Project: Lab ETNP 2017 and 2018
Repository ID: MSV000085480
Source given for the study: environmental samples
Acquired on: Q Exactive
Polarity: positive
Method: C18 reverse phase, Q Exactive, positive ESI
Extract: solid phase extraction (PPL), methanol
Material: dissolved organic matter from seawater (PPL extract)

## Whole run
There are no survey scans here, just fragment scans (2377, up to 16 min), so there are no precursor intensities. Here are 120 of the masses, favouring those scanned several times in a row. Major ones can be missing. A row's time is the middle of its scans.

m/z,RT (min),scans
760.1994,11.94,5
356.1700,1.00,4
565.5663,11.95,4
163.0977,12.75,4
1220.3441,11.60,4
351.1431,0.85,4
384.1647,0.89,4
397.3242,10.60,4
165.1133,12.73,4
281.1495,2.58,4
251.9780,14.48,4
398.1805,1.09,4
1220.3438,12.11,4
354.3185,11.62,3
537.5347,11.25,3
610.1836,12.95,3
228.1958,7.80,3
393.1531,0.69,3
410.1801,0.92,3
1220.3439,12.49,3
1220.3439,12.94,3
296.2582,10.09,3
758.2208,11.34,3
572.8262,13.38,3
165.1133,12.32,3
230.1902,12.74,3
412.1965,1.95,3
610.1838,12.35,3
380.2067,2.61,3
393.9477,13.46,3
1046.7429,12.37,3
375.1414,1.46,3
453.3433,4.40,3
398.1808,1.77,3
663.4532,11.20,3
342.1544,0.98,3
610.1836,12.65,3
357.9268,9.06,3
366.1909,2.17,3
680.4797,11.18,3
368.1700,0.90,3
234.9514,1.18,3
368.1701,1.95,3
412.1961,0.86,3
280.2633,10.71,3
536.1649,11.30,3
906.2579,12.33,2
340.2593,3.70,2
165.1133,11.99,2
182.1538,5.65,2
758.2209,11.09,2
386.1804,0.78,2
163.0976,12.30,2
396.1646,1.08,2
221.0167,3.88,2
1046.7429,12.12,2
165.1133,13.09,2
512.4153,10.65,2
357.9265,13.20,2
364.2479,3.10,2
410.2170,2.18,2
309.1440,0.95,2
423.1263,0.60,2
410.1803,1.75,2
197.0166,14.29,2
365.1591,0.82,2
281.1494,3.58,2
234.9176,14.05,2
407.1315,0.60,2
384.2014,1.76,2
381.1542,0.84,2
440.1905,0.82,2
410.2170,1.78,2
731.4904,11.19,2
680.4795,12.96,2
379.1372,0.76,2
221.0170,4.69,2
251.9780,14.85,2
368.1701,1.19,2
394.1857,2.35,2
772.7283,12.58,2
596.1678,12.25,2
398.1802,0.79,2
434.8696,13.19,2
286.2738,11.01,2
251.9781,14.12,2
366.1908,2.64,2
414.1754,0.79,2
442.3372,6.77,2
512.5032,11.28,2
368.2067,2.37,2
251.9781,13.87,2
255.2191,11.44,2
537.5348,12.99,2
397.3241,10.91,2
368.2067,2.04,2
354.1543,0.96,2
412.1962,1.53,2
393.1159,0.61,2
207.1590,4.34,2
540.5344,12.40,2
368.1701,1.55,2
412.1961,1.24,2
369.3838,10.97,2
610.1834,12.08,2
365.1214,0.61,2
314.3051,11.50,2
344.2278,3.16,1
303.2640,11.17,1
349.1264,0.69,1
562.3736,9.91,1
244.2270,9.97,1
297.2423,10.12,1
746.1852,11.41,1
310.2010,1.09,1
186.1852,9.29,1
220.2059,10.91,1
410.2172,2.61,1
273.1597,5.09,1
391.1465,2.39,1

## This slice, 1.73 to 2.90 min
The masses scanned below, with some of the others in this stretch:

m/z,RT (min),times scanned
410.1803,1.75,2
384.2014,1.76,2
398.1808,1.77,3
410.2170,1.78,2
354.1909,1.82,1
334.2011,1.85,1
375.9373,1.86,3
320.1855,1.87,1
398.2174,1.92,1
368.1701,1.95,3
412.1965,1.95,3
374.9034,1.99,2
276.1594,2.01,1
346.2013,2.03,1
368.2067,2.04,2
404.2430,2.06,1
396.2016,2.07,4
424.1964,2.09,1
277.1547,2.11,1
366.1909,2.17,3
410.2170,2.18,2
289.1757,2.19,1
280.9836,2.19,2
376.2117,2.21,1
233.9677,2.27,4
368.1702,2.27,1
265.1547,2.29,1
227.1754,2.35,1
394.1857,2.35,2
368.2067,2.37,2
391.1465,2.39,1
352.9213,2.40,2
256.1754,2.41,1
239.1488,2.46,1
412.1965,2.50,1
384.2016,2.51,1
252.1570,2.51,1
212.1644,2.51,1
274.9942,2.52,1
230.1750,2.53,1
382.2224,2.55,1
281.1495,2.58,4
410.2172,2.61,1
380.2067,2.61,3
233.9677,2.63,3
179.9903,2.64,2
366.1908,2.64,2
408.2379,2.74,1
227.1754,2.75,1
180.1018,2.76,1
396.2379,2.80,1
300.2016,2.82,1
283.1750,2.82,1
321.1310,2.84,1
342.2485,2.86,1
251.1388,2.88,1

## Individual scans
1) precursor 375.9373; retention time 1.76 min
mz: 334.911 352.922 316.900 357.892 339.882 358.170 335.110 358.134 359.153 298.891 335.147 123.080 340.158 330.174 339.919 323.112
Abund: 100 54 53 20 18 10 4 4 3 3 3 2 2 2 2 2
Likely inorganic or metal-containing ion.

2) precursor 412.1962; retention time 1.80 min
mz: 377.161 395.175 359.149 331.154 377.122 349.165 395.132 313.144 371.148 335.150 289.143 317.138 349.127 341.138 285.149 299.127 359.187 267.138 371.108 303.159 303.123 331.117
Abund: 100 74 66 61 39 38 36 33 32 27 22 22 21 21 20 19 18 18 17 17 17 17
C20H30NO8+; most likely C20H26O8 as [M+NH4]+. No structure assigned.
Assigned peaks:
  267.138 C18H19O2+
  285.149 C18H21O3+
  289.143 C17H21O4+
  299.127 C18H19O4+
  303.123 C17H19O5+
  303.159 C18H23O4+
  313.144 C19H21O4+
  317.138 C18H21O5+
  331.117 C18H19O6+
  331.154 C19H23O5+
  335.150 C18H23O6+ loss of C2H7NO2
  341.138 C20H21O5+
  349.127 C18H21O7+
  349.165 C19H25O6+ loss of CH5NO2
  359.149 C20H23O6+ loss of 2 H2O + NH3

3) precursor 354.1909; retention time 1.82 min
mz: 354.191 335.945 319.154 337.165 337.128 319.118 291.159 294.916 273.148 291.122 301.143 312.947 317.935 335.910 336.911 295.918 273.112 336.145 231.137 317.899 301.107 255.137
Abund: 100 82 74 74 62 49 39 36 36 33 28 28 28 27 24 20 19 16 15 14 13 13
C18H28NO6+; most likely C18H24O6 as [M+NH4]+. No structure assigned.
Assigned peaks:
  231.137 C15H19O2+
  255.137 C17H19O2+
  273.112 C16H17O4+
  273.148 C17H21O3+
  291.122 C16H19O5+
  291.159 C17H23O4+ loss of CH5NO2
  301.143 C18H21O4+ loss of 2 H2O + NH3
  319.154 C18H23O5+ loss of H2O + NH3
  337.165 C18H25O6+ loss of NH3
  354.191 C18H28NO6+ precursor

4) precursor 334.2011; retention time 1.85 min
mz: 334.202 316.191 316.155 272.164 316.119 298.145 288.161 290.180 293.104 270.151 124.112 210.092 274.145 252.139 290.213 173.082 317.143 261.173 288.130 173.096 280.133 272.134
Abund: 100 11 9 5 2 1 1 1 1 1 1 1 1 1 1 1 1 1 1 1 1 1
C19H28NO4+; most likely C19H27NO4 as [M+H]+. No structure assigned.

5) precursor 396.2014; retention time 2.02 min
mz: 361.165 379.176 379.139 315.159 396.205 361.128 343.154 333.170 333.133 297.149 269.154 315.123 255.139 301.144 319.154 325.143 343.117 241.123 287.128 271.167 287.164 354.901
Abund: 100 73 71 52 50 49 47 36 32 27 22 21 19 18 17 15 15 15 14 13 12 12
Precursor loses NH3 to 379.176, H2O + NH3 to 361.165. Formula: undetermined. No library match.

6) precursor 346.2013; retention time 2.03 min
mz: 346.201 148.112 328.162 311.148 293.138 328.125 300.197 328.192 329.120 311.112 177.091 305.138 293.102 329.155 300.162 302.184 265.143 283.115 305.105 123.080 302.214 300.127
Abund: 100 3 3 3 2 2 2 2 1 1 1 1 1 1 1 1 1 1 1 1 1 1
Ion formula probably C20H28NO4+.

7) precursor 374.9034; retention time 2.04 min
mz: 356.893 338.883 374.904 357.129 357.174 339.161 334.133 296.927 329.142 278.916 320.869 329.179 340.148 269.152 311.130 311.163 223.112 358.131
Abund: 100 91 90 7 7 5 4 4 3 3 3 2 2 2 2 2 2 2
Likely inorganic or metal-containing ion.

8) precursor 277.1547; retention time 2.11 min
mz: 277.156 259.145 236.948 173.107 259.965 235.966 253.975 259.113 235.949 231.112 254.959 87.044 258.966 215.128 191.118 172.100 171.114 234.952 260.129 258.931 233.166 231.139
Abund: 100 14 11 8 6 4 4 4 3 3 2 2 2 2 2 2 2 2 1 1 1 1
Ion formula probably C15H21N2O3+. Another ion of the same compound would help confirm this.

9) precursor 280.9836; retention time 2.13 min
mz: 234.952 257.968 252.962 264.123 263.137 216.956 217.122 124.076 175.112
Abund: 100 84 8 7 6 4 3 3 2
Likely inorganic or metal-containing ion. This scan alone may not settle the call.

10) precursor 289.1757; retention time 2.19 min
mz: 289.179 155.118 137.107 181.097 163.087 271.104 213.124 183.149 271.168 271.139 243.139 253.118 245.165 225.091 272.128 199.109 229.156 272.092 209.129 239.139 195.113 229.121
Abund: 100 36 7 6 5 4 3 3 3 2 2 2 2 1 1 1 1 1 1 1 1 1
Ranked ion formulas (unconfirmed): C13H25N2O5+ 0.83. Top candidate: [M+H]+ of C13H24N2O5. Under C13H25N2O5+: assigned ions: 213.124 C10H17N2O3+, 183.149 C10H19N2O+, 155.118 C8H15N2O+, 137.107 C8H13N2+. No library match.

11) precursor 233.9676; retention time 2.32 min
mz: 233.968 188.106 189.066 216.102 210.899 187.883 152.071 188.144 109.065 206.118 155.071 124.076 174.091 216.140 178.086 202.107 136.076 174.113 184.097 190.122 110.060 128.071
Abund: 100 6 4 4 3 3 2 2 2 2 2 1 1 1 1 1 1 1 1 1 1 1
Formula: undetermined. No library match.

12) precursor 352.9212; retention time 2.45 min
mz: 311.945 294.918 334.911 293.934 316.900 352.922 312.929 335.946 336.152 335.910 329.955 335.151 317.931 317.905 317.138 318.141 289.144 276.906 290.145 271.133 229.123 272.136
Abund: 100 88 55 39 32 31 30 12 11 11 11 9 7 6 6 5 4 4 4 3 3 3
Likely inorganic or metal-containing ion.

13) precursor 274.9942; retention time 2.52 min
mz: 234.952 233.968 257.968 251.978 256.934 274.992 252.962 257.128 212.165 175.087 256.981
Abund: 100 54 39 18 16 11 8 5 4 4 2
Likely inorganic or metal-containing ion.

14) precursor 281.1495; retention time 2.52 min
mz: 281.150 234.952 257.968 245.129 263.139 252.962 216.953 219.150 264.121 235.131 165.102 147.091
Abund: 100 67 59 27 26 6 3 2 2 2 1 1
Ion formula C14H21N2O4+; adduct and structure open. This scan alone may not settle the call.

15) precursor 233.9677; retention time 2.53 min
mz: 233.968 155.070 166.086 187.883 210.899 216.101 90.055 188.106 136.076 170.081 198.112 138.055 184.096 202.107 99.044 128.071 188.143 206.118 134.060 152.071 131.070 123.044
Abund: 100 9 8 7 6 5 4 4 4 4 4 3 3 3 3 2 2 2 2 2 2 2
Formula: undetermined. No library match.

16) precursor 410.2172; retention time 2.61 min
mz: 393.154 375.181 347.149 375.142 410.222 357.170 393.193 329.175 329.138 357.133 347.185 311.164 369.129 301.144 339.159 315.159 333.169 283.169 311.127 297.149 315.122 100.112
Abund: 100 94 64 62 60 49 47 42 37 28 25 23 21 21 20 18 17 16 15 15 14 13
Precursor loses H2O + NH3 to 375.181. Small ions: 100.112 C6H14N+. Formula: undetermined. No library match.

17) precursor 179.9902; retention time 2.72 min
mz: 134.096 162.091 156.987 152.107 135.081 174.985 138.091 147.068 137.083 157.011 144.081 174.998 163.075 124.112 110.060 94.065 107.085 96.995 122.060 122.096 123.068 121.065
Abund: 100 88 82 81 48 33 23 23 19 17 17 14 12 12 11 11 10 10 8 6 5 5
Formula: undetermined. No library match.

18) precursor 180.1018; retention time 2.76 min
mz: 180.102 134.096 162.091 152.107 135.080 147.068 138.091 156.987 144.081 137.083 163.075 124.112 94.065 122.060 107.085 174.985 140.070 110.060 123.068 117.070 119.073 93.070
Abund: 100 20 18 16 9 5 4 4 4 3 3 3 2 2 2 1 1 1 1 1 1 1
C10H14NO2+; most likely C10H13NO2 as [M+H]+. No structure assigned.
Assigned peaks:
  93.070 C7H9+ loss of C3H5NO2
  94.065 C6H8N+ loss of C4H6O2
  107.085 C8H11+ loss of C2H3NO2
  110.060 C6H8NO+ loss of C4H6O
  117.070 C9H9+ loss of CH5NO2
  122.060 C7H8NO+ loss of C3H6O
  124.112 C8H14N+ loss of C2O2
  134.096 C9H12N+ loss of CH2O2
  135.080 C9H11O+ loss of CH3NO
  137.083 C8H11NO+•
  138.091 C8H12NO+ loss of C2H2O
  140.070 C7H10NO2+ loss of C3H4
  144.081 C10H10N+ loss of 2 H2O
  147.068 C9H9NO+•
  152.107 C9H14NO+ loss of CO
  162.091 C10H12NO+ loss of H2O
  163.075 C10H11O2+ loss of NH3
  180.102 C10H14NO2+ precursor

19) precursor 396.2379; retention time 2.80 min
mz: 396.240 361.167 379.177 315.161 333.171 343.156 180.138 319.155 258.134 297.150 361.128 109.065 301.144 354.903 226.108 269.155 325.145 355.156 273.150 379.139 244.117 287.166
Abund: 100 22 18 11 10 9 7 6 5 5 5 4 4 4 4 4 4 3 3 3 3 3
Small ions: 109.065 C7H9O+. Formula: undetermined. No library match.

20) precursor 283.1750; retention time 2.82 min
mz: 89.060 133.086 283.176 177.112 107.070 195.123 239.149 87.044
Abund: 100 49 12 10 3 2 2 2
Level 2: Hexaethylene glycol | C12H26O7 | [M+H]+ | OCCOCCOCCOCCOCCOCCO. (Organic oxygen compounds / Organooxygen compounds).
Assigned peaks:
  87.044 C4H7O2+
  89.060 C4H9O2+ (*CCOCCO)
  133.086 C6H13O3+ (*CCOCCOCCO)
  177.112 C8H17O4+ (*CCOCCOCCOCCO)
  195.123 C8H19O5+ (*OCCOCCOCCOCCO)
  239.149 C10H23O6+ loss of C2H4O
  283.176 C12H27O7+ precursor

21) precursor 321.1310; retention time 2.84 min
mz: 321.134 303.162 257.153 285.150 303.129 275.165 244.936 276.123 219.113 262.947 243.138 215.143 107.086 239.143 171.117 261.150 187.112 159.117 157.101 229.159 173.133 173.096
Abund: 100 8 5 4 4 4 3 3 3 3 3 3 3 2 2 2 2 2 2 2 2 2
Comes out with scan 20, and the two masses fit one molecule, C12H26O7, as [M+H]+ there and [M+K]+ here. Going by this scan only: Small ions: 171.117 C13H15+, 159.117 C12H15+, 157.101 C12H13+, 107.086 C8H11+. Formula: undetermined. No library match.

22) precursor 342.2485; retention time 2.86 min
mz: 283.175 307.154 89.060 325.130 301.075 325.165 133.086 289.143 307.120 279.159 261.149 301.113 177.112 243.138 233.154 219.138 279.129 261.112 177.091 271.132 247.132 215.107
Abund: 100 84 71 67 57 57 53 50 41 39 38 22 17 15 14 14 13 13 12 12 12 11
Ion formula probably C15H36NO7+. The call may need more than this one scan.

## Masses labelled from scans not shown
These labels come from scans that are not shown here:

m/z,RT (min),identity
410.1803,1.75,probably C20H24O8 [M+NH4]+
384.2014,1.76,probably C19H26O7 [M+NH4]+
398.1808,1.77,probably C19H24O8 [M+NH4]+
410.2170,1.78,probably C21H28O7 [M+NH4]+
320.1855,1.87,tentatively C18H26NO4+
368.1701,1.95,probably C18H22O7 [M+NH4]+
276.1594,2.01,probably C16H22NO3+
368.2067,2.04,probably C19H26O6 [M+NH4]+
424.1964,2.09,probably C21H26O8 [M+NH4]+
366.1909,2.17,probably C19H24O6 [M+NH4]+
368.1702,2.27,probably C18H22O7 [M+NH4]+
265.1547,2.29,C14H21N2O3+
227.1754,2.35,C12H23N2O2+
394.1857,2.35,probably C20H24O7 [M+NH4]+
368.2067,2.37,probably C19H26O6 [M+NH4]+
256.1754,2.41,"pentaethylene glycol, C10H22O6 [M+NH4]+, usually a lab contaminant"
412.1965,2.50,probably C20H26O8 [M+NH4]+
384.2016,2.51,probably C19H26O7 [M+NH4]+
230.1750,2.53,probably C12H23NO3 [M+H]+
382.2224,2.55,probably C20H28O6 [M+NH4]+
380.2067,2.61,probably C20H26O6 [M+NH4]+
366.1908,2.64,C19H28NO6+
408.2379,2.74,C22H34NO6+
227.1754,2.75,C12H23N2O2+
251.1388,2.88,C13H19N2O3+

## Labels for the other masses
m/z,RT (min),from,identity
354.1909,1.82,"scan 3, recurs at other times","probably C18H24O6 [M+NH4]+ (perhaps background, or a peak's tail)"
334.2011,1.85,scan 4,probably C19H27NO4 [M+H]+
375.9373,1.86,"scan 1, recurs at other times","probably an inorganic or metal-containing ion (perhaps background, or a peak's tail)"
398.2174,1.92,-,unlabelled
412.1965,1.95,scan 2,probably C20H26O8 [M+NH4]+
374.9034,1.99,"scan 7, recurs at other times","probably an inorganic or metal-containing ion (perhaps background, or a peak's tail)"
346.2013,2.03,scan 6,tentatively C20H28NO4+
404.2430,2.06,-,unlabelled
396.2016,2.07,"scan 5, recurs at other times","unlabelled (perhaps background, or a peak's tail)"
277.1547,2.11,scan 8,tentatively C15H21N2O3+
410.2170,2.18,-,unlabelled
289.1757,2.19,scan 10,unlabelled
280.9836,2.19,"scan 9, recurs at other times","probably an inorganic or metal-containing ion (perhaps background, or a peak's tail)"
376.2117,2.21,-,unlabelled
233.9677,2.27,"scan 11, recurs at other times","unlabelled (perhaps background, or a peak's tail)"
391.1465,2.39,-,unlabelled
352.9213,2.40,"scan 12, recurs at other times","probably an inorganic or metal-containing ion (perhaps background, or a peak's tail)"
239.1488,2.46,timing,"probably [M+H]+ of the molecule that gives 256.1754 (pentaethylene glycol), usually a lab contaminant"
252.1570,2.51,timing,probably [M+Na]+ of the molecule that gives 230.1750 (C12H23NO3)
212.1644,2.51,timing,probably [M+H-H2O]+ of the molecule that gives 230.1750 (C12H23NO3)
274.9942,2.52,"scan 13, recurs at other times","probably an inorganic or metal-containing ion (perhaps background, or a peak's tail)"
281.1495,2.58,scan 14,probably C14H21N2O4+
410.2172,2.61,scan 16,unlabelled
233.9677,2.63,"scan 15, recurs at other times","unlabelled (perhaps background, or a peak's tail)"
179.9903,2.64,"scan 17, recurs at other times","unlabelled (perhaps background, or a peak's tail)"
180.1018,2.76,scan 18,probably C10H13NO2 [M+H]+
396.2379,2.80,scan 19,unlabelled
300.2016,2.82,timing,"probably [M+NH4]+ of the molecule that gives 283.1750 (putatively Hexaethylene glycol), usually a lab contaminant"
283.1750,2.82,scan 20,"putatively Hexaethylene glycol, C12H26O7 [M+H]+, usually a lab contaminant"
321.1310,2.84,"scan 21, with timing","probably [M+K]+ of the molecule that gives 283.1750 (putatively Hexaethylene glycol), usually a lab contaminant"
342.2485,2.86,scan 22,tentatively C15H36NO7+

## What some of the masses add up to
- At 2.41 min, 2 masses probably come from one molecule, pentaethylene glycol (C10H22O6), usually a lab contaminant: 256.1754 [M+NH4]+ and 239.1488 [M+H]+.
- At 2.53 min, 3 masses probably come from one molecule, C12H23NO3: 230.1750 [M+H]+, 252.1570 [M+Na]+ and 212.1644 [M+H-H2O]+.
- At 2.82 min, 3 masses probably come from one molecule, putatively Hexaethylene glycol (C12H26O7), usually a lab contaminant: 283.1750 [M+H]+, 300.2016 [M+NH4]+ and 321.1310 [M+K]+.